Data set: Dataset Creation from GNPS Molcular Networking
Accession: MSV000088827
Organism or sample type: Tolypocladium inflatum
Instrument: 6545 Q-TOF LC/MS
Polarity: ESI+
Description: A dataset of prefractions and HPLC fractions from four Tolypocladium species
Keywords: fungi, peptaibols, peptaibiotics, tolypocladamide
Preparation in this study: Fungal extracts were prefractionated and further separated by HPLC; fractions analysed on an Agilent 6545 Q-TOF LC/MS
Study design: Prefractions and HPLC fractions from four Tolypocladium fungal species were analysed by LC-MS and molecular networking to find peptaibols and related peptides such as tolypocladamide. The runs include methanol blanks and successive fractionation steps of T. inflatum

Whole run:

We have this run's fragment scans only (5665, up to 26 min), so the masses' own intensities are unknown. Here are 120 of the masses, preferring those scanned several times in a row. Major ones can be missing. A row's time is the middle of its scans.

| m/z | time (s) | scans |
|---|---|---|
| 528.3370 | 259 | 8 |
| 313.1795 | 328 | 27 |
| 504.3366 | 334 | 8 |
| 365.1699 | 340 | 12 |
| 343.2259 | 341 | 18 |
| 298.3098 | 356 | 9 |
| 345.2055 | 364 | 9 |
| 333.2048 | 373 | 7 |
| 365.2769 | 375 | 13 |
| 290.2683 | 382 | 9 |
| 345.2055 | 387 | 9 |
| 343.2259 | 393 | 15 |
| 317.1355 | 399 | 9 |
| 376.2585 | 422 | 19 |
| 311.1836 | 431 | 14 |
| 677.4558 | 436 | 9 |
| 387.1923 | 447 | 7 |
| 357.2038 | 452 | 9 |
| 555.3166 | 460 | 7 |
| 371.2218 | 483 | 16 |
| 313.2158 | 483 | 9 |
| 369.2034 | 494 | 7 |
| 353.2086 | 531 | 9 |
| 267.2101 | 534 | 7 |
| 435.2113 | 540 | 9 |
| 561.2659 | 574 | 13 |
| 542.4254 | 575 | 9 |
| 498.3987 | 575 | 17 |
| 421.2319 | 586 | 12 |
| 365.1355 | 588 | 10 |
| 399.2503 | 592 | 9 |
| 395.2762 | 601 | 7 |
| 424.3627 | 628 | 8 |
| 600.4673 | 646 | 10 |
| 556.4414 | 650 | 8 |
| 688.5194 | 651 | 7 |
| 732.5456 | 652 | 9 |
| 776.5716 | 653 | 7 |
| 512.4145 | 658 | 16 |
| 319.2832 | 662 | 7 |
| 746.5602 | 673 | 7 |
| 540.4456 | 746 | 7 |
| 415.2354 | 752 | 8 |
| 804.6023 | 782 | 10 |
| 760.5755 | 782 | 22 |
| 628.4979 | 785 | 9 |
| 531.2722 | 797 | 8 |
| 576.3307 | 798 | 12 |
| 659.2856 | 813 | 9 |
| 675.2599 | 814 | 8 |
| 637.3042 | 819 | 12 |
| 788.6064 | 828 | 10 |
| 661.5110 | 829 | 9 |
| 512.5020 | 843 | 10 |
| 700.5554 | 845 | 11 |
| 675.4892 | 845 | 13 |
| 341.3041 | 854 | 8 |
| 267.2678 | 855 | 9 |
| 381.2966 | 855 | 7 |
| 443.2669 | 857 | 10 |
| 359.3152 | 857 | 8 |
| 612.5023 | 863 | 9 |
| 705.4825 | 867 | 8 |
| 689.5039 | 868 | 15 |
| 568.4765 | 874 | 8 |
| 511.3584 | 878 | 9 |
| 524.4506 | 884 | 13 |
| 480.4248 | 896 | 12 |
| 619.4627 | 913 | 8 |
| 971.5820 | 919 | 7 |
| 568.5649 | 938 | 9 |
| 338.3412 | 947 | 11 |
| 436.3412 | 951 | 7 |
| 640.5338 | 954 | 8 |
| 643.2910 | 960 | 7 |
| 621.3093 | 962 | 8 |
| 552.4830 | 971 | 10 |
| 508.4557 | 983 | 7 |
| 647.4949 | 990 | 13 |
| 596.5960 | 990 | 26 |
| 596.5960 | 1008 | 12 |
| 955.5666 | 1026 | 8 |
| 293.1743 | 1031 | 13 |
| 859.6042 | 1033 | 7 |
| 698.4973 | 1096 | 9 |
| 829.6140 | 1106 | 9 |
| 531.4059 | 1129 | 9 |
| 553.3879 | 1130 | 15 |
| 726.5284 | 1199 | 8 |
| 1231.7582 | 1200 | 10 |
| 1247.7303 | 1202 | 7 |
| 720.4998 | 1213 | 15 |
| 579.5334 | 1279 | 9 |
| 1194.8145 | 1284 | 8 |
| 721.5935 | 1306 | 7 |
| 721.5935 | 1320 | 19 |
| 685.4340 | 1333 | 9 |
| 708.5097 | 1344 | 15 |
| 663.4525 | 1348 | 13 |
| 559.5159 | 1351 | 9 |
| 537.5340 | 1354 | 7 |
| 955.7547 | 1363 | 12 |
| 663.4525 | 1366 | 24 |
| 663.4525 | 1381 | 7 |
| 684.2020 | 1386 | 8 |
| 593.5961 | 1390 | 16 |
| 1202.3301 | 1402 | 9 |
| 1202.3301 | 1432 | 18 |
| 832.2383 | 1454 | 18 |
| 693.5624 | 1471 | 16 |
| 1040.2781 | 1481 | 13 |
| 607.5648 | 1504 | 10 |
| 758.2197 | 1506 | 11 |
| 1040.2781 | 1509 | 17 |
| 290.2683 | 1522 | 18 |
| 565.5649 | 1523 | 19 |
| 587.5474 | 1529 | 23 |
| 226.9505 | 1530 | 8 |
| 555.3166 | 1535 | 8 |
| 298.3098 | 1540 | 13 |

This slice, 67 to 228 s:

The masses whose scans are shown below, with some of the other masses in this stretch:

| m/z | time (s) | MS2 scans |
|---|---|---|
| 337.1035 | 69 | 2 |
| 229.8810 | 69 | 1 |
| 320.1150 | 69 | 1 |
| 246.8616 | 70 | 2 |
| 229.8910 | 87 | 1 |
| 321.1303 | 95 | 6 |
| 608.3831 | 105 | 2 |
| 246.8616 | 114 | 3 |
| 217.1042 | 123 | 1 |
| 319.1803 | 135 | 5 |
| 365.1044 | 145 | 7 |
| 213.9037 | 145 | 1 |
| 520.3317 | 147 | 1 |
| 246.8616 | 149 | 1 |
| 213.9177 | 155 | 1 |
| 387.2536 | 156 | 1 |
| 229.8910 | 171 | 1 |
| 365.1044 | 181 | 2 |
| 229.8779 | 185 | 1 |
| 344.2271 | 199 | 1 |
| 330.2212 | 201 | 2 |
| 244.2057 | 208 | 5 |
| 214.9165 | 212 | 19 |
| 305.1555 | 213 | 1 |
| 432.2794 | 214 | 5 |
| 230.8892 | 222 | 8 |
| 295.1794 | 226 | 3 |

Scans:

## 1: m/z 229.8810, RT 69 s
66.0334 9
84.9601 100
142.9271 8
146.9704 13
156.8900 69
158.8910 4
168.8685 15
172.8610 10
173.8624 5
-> Reads as inorganic or metal-containing ion.

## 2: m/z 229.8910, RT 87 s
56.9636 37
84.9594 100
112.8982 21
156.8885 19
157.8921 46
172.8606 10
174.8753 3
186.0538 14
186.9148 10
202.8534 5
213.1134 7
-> Reads as inorganic or metal-containing ion.

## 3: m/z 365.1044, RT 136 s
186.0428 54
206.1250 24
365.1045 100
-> Ion formula probably C12H22NaO11+. This scan alone may not settle the call.

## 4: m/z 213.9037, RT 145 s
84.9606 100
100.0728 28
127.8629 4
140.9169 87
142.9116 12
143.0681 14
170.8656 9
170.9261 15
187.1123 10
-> Reads as inorganic or metal-containing ion.

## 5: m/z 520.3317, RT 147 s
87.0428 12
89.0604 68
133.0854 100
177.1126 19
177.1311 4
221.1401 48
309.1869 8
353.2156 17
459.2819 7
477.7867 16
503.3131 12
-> The ion is C22H50NO12+. Likely class: Organooxygen compounds.
Assigned peaks:
89.0604 C4H9O2+
133.0854 C6H13O3+
177.1126 C8H17O4+
221.1401 C13H19NO2+•
459.2819 C20H43O11+

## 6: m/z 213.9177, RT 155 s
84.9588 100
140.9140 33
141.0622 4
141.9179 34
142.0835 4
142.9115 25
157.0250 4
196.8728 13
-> Reads as inorganic or metal-containing ion.

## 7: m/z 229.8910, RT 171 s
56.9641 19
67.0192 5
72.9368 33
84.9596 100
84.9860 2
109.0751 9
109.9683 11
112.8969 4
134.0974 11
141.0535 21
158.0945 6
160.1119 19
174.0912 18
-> Reads as inorganic or metal-containing ion.

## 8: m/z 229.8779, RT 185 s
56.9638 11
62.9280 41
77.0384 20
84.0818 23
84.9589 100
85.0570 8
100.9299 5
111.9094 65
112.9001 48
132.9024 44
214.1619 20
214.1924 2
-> Reads as inorganic or metal-containing ion.

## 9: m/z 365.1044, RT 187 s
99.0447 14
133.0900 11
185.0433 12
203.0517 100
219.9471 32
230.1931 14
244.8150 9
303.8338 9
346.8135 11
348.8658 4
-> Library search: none. Candidate ion formulas, none certain: C12H22NaO11+, score 0.23. Losses from the precursor: C6H10O5 to 203.0517. Low-mass fragments fit 99.0447 C5H7O2+.

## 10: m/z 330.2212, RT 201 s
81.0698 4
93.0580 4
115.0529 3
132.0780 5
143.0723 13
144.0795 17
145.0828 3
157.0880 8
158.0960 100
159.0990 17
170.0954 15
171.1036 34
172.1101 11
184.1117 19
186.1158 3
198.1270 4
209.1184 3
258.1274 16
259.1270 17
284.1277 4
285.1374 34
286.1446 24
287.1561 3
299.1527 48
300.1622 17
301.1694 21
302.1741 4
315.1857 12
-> Ion C24H28N+, likely [M+H]+ of C24H27N; structure open.

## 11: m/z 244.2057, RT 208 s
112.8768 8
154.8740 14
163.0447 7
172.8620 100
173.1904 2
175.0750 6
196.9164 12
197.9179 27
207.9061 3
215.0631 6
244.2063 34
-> Ion formula probably C17H26N+. This scan alone may not settle the call. Much of the strong signal is not assigned to this ion.

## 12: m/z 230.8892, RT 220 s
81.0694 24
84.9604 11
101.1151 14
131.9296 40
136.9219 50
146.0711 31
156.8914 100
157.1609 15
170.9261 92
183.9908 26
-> Reads as inorganic or metal-containing ion. This scan alone may not settle the call.

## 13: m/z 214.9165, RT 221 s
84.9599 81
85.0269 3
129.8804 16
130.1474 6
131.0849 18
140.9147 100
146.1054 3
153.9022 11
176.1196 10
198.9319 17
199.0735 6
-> Reads as inorganic or metal-containing ion.

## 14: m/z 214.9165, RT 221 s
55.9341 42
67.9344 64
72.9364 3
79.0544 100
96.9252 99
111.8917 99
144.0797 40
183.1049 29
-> Reads as inorganic or metal-containing ion.

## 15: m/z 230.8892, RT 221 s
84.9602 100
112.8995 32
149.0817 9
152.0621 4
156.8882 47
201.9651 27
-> Reads as inorganic or metal-containing ion.

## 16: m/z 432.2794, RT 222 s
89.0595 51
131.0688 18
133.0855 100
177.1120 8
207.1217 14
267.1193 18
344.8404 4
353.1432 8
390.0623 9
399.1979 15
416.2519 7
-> [M+NH4]+ of C18H38O10; best candidate, uncertain: Nonaethylene glycol, OCCOCCOCCOCCOCCOCCOCCOCCOCCO. Likely class: Organooxygen compounds.
Assigned peaks:
89.0595 C4H9O2+
133.0855 C6H13O3+
177.1120 C8H17O4+
207.1217 C9H19O5+
Chance of each structure for C18H38O10 [M+NH4]+:
0.64 Nonaethylene glycol, OCCOCCOCCOCCOCCOCCOCCOCCOCCO
0.36 other

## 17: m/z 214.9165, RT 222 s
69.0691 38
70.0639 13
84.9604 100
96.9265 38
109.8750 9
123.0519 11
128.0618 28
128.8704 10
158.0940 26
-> Ion formula probably C3H2Cl2N2O3P+. This scan alone may not settle the call. Much of the strong signal is not assigned to this ion.

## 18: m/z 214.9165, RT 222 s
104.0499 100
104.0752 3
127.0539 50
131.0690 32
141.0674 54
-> Ion formula probably C3H2Cl2N2O3P+. This scan alone may not settle the call. Much of the strong signal is not assigned to this ion.

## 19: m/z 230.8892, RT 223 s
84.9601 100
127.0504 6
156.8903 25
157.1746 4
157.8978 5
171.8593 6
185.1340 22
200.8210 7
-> Reads as inorganic or metal-containing ion. This scan alone may not settle the call.

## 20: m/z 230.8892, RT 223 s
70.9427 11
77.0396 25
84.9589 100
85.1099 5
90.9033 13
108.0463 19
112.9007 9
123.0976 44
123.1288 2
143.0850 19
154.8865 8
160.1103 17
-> Reads as inorganic or metal-containing ion. This scan alone may not settle the call.

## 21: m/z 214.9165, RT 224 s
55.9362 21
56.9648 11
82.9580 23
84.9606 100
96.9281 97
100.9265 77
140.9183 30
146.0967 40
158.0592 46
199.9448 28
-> Reads as inorganic or metal-containing ion.

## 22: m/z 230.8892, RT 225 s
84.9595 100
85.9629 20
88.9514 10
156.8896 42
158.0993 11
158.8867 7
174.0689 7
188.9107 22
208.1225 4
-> Reads as inorganic or metal-containing ion.

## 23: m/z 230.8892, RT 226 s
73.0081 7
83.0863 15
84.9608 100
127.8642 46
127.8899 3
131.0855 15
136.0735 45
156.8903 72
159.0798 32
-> Reads as inorganic or metal-containing ion. This scan alone may not settle the call.

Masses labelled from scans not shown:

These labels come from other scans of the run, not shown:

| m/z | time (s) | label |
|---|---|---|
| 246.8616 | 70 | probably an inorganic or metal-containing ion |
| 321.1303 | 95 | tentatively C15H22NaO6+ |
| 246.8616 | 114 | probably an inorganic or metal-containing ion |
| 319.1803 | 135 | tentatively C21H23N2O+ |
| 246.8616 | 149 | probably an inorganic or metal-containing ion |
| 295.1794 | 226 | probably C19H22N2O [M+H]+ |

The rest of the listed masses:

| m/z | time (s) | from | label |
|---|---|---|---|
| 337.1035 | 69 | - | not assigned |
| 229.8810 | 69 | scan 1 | probably an inorganic or metal-containing ion |
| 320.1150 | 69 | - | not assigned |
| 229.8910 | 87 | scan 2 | probably an inorganic or metal-containing ion |
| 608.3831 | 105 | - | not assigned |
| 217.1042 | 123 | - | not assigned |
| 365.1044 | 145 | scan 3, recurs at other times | tentatively C12H22NaO11+ (perhaps background, or a peak's tail) |
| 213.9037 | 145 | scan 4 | probably an inorganic or metal-containing ion |
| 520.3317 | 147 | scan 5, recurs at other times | C22H50NO12+ (perhaps background, or a peak's tail) |
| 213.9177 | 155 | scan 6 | probably an inorganic or metal-containing ion |
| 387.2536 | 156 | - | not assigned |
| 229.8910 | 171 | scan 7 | probably an inorganic or metal-containing ion |
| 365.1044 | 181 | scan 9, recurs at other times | not assigned (perhaps background, or a peak's tail) |
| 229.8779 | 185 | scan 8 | probably an inorganic or metal-containing ion |
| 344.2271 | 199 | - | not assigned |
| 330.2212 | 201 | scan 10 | probably C24H27N [M+H]+ |
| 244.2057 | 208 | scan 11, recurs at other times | tentatively C17H26N+ (the spectrum may be mixed) (perhaps background, or a peak's tail) |
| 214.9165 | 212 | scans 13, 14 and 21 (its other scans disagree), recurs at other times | probably an inorganic or metal-containing ion (perhaps background, or a peak's tail) |
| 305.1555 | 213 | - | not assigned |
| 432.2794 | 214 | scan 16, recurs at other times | tentatively Nonaethylene glycol, C18H38O10 [M+NH4]+, usually a lab contaminant (perhaps background, or a peak's tail) |
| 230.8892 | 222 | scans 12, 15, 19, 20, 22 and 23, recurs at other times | probably an inorganic or metal-containing ion (perhaps background, or a peak's tail) |